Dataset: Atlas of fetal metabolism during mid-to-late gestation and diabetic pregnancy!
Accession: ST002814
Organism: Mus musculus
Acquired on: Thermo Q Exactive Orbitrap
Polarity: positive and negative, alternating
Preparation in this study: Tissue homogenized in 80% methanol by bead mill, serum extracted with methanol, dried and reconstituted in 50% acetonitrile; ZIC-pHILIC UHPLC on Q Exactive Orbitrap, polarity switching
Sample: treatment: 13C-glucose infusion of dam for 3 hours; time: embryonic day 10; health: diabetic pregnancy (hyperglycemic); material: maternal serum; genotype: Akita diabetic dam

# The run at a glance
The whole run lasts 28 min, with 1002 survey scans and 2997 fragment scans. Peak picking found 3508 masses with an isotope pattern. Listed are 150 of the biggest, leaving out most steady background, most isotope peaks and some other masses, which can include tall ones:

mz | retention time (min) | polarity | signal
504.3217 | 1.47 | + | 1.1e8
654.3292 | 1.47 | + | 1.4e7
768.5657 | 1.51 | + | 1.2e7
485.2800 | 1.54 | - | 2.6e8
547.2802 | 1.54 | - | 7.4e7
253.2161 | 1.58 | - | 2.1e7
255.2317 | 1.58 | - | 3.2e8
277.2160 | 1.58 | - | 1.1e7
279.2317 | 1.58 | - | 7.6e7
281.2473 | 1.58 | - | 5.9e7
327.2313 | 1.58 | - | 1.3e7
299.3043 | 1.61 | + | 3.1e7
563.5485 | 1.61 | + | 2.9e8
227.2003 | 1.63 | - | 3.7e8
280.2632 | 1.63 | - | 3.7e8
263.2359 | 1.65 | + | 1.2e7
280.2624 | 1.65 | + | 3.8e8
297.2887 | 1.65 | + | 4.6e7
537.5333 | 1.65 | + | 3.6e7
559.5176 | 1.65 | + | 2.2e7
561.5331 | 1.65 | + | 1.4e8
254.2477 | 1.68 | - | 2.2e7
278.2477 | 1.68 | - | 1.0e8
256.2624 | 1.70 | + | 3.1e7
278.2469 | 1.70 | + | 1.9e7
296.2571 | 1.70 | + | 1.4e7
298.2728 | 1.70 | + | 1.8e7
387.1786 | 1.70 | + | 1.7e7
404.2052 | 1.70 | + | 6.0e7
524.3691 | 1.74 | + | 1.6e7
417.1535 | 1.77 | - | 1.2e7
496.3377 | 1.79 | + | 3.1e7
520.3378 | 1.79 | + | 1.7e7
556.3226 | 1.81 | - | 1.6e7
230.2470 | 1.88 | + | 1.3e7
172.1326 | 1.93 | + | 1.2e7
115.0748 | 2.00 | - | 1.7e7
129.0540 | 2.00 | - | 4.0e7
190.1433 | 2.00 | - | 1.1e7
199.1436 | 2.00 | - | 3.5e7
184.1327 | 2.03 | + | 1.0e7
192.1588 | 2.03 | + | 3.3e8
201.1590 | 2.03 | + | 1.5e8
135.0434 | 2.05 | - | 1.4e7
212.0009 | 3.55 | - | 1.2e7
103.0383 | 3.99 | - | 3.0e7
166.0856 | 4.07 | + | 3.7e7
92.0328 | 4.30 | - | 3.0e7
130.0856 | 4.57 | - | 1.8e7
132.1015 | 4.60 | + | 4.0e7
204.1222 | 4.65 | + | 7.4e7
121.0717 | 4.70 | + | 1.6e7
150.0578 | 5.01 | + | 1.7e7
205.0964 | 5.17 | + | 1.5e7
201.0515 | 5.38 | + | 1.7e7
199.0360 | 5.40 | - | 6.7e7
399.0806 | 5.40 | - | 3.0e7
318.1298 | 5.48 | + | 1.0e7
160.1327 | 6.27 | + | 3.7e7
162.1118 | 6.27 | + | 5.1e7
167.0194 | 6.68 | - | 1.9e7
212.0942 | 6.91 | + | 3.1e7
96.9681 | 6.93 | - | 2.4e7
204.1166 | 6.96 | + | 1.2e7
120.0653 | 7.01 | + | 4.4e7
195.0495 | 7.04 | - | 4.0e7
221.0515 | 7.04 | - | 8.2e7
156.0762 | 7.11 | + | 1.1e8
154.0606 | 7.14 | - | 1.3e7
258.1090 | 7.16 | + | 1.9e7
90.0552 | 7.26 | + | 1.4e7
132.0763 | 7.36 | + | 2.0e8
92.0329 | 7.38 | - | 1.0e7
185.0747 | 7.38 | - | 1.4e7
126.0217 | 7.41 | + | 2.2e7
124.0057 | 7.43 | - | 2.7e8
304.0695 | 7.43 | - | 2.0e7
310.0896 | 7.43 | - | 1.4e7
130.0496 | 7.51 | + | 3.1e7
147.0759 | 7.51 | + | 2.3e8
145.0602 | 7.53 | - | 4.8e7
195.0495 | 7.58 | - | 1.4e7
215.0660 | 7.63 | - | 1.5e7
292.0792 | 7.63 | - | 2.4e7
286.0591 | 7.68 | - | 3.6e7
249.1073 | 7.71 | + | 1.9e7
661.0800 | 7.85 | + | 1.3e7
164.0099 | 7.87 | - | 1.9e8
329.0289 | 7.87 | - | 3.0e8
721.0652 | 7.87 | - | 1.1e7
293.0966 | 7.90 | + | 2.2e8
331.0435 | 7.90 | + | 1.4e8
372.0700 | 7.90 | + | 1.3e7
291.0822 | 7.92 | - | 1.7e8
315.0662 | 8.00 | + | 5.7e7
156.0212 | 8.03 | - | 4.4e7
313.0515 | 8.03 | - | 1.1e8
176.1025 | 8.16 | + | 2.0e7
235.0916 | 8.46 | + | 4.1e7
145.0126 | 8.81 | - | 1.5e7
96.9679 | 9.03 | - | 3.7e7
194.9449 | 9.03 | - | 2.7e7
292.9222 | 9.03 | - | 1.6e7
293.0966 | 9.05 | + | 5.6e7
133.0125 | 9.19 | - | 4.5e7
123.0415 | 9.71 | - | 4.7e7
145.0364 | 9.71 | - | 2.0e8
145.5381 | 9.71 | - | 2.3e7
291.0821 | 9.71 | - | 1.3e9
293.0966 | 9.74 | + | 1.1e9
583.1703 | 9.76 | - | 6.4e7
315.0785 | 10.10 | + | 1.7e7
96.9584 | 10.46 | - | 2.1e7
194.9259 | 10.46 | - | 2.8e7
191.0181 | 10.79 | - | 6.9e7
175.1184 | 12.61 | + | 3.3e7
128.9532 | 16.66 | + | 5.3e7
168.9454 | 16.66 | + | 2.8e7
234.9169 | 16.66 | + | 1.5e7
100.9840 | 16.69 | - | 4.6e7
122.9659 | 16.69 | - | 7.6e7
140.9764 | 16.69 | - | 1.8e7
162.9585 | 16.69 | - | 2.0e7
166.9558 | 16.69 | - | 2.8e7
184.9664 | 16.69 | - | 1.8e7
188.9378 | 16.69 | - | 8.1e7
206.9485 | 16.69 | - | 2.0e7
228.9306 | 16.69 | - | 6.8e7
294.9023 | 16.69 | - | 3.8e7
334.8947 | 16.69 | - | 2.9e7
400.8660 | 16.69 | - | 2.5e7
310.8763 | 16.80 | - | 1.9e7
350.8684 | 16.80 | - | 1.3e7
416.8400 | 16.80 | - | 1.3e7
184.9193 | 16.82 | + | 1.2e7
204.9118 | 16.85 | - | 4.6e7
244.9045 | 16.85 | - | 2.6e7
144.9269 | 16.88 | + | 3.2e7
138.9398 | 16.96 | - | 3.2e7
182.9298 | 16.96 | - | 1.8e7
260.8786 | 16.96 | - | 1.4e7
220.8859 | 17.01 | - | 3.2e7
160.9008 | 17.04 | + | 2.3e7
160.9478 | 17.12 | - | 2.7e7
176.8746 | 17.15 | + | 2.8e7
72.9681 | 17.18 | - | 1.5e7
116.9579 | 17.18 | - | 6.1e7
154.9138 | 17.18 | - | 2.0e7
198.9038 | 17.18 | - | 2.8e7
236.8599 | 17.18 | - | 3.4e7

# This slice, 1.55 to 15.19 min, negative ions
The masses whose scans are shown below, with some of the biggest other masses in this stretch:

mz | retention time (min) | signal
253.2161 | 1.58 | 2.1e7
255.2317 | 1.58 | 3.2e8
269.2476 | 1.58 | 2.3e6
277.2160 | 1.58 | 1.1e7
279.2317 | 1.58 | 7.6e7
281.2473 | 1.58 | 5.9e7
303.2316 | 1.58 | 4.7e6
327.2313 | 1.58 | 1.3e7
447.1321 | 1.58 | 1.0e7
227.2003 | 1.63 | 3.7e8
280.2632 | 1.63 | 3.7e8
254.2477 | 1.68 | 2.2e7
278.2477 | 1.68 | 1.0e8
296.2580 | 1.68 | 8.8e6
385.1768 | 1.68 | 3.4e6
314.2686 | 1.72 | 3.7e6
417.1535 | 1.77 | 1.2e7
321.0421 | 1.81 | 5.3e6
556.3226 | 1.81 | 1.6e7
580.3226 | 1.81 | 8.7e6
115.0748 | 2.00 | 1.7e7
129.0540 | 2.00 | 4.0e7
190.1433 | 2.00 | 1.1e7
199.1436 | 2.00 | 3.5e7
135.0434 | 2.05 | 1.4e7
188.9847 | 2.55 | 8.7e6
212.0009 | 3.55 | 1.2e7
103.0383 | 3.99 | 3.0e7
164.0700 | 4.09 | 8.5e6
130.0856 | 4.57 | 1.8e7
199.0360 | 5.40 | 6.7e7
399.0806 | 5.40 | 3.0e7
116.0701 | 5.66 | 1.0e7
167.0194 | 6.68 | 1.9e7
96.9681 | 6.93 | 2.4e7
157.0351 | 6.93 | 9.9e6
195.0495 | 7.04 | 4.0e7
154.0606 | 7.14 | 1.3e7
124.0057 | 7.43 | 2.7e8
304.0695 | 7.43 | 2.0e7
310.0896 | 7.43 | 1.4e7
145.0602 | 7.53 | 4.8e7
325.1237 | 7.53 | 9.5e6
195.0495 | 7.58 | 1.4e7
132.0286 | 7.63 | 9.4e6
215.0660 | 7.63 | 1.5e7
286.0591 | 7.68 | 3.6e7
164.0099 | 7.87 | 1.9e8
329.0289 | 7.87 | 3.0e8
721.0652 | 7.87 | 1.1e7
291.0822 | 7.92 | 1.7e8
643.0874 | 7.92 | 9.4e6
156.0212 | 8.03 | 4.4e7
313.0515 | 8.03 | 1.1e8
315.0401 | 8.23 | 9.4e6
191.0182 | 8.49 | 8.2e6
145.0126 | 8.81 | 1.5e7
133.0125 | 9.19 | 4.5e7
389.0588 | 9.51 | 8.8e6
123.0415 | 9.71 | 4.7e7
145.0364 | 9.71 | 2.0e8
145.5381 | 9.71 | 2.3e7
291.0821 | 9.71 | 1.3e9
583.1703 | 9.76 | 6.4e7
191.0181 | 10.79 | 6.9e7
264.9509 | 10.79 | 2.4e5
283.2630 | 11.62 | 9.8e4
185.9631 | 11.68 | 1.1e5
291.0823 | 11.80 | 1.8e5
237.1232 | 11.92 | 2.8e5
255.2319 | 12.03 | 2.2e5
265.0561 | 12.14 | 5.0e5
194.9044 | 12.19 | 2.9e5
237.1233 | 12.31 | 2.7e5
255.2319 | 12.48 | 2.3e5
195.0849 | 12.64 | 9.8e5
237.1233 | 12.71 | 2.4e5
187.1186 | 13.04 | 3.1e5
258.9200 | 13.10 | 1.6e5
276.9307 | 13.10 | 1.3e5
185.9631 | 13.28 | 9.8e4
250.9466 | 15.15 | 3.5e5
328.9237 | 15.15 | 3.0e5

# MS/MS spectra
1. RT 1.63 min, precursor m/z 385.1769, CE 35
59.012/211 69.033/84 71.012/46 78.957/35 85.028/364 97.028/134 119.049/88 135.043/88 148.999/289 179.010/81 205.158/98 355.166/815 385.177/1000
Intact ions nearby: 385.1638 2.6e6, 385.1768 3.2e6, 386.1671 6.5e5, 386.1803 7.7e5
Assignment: Reads as metal adduct ion.

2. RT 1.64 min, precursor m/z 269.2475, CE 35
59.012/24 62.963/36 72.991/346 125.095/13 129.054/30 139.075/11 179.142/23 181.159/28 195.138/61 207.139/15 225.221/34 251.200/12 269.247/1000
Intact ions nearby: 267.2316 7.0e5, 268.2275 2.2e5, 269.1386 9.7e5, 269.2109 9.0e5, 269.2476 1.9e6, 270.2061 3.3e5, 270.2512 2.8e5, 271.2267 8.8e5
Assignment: Ion formula C17H33O2-; adduct and structure open. This scan alone may not settle the call. The spectrum may be mixed.

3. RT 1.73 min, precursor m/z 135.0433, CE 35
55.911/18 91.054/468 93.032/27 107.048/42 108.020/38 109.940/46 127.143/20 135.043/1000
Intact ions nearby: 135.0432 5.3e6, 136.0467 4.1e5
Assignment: Neutral losses: CO2 to 91.054. Fragments with one fitting formula: 108.020 C4H2N3O-.

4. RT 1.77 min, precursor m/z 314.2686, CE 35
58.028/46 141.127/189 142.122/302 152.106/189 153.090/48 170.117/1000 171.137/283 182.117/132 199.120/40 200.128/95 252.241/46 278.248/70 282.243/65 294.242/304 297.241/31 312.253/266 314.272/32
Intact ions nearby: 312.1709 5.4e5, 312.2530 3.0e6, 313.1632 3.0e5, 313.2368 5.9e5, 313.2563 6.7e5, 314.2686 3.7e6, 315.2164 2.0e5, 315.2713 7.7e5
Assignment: Ion formula C18H36NO3-; adduct and structure open. Some main peaks are unassigned, so the spectrum may be mixed.

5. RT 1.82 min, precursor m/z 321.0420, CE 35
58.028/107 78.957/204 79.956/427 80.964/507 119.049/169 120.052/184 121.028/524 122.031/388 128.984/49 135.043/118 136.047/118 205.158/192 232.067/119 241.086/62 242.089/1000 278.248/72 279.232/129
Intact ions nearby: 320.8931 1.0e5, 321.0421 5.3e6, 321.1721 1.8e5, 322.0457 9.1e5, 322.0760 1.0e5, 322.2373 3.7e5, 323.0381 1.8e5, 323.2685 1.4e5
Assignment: Best ion formula, uncertain: C15H13O6S-. This scan alone may not settle the call. Some main peaks are unassigned, so the spectrum may be mixed.

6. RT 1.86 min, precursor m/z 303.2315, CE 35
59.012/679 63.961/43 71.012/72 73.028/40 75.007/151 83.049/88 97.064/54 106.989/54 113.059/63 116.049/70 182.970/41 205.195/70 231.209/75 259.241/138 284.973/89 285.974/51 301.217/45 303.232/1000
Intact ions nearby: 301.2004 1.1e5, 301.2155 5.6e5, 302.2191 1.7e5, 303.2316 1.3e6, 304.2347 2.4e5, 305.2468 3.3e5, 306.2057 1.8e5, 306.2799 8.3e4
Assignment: Likely formula C20H32O2 ([M-H]-, ion C20H31O2-).

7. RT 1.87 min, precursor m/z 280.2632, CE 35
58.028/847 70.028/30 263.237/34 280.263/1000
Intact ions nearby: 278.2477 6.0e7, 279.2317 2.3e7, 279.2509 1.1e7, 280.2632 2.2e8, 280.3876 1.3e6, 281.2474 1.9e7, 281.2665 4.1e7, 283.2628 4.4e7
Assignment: Ion formula C18H34NO-; adduct and structure open.

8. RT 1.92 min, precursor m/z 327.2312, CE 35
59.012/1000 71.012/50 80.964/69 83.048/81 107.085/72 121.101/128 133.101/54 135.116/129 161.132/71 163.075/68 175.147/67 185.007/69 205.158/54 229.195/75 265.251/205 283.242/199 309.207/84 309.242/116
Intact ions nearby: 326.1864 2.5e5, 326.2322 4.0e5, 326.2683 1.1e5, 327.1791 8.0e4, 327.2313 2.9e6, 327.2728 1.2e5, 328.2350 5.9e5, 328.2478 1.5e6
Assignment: Tentatively the lipid FA 22:6 (C22H32O2, [M-H]-). Some main peaks are unassigned, so the spectrum may be mixed.

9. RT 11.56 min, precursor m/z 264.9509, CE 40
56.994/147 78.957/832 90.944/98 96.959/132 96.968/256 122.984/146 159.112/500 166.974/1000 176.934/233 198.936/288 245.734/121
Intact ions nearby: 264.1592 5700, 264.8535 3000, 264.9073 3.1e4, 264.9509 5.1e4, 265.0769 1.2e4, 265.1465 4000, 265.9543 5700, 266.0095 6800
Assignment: Ion formula C3H7O10P2-; adduct and structure open. Some main peaks are unassigned, so the spectrum may be mixed. The spectrum may be mixed.

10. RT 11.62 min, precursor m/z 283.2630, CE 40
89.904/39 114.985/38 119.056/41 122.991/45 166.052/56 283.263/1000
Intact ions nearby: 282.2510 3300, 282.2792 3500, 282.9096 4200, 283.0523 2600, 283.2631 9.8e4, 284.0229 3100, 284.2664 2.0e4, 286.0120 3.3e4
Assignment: Ion formula C18H35O2-; adduct and structure open.

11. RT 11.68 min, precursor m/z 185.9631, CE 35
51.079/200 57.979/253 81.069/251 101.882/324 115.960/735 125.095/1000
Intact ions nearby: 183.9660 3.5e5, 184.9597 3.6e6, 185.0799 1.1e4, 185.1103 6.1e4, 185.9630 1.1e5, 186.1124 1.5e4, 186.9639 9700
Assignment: Reads as inorganic or metal-containing ion. This scan alone may not settle the call.

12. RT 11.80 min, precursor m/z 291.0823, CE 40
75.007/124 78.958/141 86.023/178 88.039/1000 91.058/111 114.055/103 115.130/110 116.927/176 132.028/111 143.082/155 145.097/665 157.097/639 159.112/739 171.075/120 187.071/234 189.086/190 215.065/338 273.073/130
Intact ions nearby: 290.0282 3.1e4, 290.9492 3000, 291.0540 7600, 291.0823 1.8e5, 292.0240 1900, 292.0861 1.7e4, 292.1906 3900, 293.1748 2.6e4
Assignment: Ion formula C10H15N2O8-; adduct and structure open.

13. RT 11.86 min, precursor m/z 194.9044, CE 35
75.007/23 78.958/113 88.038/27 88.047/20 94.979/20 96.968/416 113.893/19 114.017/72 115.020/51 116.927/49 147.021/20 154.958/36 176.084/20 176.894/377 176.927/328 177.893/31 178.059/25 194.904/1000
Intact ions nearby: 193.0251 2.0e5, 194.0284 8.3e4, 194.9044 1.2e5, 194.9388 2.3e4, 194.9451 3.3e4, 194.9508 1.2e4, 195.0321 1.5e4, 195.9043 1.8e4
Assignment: Reads as inorganic or metal-containing ion.

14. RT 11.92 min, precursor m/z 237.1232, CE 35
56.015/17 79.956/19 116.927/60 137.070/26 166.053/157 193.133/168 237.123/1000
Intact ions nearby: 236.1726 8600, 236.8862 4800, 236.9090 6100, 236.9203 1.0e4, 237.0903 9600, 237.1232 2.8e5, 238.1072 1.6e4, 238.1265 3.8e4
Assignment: Best ion formula, uncertain: C12H17N2O3-. This scan alone may not settle the call.

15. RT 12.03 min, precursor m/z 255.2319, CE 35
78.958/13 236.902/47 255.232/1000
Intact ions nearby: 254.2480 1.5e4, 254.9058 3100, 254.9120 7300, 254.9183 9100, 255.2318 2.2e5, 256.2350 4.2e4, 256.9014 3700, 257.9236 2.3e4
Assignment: Ion formula C16H31O2-; adduct and structure open. This scan alone may not settle the call.

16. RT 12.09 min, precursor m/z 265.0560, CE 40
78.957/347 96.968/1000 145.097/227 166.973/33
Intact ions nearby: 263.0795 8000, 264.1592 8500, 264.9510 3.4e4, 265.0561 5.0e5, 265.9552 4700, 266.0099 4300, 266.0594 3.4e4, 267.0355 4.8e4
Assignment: Reads as inorganic or metal-containing ion.

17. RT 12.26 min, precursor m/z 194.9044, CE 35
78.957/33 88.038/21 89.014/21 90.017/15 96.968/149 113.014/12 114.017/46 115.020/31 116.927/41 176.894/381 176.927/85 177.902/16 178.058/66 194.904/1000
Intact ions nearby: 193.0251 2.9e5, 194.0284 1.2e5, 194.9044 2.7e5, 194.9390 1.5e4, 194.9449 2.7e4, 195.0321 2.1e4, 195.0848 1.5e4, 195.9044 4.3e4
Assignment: Reads as inorganic or metal-containing ion.

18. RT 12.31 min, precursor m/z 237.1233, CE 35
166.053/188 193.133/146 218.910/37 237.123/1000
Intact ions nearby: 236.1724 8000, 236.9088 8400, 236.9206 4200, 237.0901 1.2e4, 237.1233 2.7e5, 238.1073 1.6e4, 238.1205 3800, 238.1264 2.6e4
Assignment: Best ion formula, uncertain: C12H17N2O3-. This scan alone may not settle the call.

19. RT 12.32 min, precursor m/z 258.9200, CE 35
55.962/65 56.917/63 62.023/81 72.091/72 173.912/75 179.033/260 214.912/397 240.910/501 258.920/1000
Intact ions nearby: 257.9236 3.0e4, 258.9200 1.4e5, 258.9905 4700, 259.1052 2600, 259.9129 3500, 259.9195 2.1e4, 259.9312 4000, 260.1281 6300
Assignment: Reads as inorganic or metal-containing ion. This scan alone may not settle the call.

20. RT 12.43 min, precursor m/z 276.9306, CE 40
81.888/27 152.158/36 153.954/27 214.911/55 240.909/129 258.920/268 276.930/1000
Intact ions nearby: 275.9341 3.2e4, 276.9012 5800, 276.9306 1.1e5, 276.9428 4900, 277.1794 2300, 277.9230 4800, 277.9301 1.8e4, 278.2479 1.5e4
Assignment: Reads as inorganic or metal-containing ion. This scan alone may not settle the call.

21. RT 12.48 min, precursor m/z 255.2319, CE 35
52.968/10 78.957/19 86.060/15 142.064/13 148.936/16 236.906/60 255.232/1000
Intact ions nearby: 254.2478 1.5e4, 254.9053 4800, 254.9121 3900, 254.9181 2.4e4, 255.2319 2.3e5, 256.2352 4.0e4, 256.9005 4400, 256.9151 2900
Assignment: Best ion formula, uncertain: C16H31O2-.

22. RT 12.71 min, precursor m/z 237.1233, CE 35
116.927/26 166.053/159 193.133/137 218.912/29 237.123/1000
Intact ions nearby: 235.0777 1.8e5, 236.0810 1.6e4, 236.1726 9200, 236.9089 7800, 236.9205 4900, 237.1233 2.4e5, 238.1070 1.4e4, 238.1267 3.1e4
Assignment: Best ion formula, uncertain: C12H17N2O3-. This scan alone may not settle the call.

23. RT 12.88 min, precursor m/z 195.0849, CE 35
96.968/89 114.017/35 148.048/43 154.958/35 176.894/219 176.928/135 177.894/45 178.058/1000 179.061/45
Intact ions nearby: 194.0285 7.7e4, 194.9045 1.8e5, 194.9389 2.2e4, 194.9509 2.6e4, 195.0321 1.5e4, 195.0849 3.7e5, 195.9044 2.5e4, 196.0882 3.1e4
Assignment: Best ion formula, uncertain: C6H12N4NaO2-. Another ion of the same compound would help confirm this.

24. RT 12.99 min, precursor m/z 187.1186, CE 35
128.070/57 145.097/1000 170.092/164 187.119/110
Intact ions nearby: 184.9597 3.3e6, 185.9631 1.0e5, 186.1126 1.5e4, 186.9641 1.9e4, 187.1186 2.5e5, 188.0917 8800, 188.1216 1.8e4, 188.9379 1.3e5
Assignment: Tentatively Homoarginine, N=C(N)NCCCCC(N)C(=O)O (C7H16N4O2, [M-H]-). Some main peaks are unassigned, so the spectrum may be mixed.

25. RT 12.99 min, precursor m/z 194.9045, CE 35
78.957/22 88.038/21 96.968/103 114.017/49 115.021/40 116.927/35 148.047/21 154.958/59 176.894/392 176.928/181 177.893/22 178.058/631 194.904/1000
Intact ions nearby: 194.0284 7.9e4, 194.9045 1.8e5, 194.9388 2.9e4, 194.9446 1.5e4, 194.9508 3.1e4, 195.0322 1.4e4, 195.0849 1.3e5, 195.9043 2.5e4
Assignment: Reads as inorganic or metal-containing ion. The spectrum may be mixed.

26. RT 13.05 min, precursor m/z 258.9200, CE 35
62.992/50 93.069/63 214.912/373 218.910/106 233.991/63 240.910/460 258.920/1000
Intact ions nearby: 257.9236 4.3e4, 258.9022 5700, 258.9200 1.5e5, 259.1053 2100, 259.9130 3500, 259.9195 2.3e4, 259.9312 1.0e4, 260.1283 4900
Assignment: Reads as inorganic or metal-containing ion.

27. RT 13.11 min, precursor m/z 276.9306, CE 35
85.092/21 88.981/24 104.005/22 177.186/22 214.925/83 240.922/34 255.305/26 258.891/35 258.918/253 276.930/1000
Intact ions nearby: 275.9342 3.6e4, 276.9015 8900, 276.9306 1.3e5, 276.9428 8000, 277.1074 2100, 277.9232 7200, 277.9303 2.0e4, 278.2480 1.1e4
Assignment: Reads as inorganic or metal-containing ion.

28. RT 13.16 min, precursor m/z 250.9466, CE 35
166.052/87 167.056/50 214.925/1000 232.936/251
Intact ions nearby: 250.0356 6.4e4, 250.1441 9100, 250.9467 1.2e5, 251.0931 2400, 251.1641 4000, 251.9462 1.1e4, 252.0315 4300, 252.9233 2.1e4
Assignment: Reads as inorganic or metal-containing ion.

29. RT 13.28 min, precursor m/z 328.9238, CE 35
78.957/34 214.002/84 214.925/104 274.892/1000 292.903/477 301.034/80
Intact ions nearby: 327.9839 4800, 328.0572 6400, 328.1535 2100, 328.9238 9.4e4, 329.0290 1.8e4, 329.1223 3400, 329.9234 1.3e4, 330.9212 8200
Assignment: Reads as inorganic or metal-containing ion.

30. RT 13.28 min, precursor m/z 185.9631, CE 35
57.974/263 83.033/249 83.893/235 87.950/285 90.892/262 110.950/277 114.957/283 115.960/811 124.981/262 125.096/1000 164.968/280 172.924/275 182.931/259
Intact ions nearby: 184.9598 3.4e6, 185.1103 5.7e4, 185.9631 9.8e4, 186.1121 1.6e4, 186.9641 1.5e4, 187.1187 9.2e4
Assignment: Reads as inorganic or metal-containing ion.

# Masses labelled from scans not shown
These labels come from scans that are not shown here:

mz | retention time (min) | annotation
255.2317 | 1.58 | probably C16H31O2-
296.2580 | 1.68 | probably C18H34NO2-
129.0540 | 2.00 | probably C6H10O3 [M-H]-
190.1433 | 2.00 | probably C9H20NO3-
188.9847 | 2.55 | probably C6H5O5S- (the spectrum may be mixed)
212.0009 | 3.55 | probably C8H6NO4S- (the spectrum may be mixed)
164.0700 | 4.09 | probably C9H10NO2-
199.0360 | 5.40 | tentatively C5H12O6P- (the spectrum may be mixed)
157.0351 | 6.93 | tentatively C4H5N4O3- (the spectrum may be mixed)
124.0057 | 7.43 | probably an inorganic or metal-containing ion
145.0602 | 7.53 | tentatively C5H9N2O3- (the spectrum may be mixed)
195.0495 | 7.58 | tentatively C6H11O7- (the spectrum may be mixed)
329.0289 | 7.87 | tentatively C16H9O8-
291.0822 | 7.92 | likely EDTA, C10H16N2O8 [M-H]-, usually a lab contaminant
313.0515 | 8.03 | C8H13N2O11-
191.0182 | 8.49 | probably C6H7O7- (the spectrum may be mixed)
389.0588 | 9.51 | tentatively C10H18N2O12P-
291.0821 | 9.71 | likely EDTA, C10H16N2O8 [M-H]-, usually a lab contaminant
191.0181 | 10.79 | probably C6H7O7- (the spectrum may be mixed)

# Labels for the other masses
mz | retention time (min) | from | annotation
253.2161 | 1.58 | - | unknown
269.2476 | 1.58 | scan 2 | probably C17H33O2- (the spectrum may be mixed)
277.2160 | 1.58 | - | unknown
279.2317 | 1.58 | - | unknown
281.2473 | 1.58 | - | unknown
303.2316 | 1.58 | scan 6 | probably C20H32O2 [M-H]-
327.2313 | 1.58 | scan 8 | tentatively FA 22:6, C22H32O2 [M-H]- (the spectrum may be mixed)
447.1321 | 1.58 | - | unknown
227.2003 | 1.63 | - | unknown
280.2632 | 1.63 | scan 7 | probably C18H34NO-
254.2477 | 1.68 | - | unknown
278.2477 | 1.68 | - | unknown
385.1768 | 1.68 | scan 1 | probably a metal adduct ion
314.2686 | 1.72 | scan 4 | probably C18H36NO3- (the spectrum may be mixed)
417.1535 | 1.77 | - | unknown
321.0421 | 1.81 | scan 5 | tentatively C15H13O6S- (the spectrum may be mixed)
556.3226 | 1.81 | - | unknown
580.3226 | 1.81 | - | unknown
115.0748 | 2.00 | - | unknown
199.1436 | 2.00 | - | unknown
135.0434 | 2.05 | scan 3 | unknown
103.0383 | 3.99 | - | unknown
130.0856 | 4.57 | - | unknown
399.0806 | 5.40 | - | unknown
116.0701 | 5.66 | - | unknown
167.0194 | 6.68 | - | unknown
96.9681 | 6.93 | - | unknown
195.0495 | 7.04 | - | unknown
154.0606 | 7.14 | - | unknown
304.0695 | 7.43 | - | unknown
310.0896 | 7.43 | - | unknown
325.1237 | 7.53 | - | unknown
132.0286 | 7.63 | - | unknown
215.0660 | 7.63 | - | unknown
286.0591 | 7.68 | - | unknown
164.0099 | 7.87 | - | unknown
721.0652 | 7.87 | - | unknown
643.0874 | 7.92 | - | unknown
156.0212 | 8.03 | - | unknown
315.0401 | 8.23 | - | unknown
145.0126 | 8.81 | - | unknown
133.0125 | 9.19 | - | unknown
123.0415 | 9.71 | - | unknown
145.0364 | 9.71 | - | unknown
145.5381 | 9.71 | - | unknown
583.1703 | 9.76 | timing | probably [2M-H]- of the molecule that gives 291.0821 (likely EDTA), usually a lab contaminant
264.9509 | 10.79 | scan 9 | probably C3H7O10P2- (the spectrum may be mixed)
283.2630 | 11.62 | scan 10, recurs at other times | probably C18H35O2- (perhaps background, or a peak's tail)
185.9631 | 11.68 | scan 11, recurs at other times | probably an inorganic or metal-containing ion (perhaps background, or a peak's tail)
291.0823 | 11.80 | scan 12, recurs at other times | probably C10H15N2O8- (perhaps background, or a peak's tail)
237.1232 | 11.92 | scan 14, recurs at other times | tentatively C12H17N2O3- (perhaps background, or a peak's tail)
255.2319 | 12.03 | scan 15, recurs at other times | probably C16H31O2- (perhaps background, or a peak's tail)
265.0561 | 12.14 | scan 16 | probably an inorganic or metal-containing ion
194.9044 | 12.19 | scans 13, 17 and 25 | probably an inorganic or metal-containing ion
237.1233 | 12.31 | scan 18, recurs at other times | tentatively C12H17N2O3- (perhaps background, or a peak's tail)
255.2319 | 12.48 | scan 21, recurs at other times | tentatively C16H31O2- (perhaps background, or a peak's tail)
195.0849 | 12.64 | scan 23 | tentatively C6H12N4NaO2-
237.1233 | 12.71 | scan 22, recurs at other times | tentatively C12H17N2O3- (perhaps background, or a peak's tail)
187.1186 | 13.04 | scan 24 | tentatively Homoarginine, C7H16N4O2 [M-H]- (the spectrum may be mixed)
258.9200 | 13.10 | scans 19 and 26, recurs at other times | probably an inorganic or metal-containing ion (perhaps background, or a peak's tail)
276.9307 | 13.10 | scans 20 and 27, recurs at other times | probably an inorganic or metal-containing ion (perhaps background, or a peak's tail)
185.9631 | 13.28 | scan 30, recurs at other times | probably an inorganic or metal-containing ion (perhaps background, or a peak's tail)
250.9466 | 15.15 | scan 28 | probably an inorganic or metal-containing ion
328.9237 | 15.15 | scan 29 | probably an inorganic or metal-containing ion

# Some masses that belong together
- At 9.71 min, 2 masses probably come from one molecule, likely EDTA (C10H16N2O8), usually a lab contaminant: 291.0821 [M-H]- and 583.1703 [2M-H]-.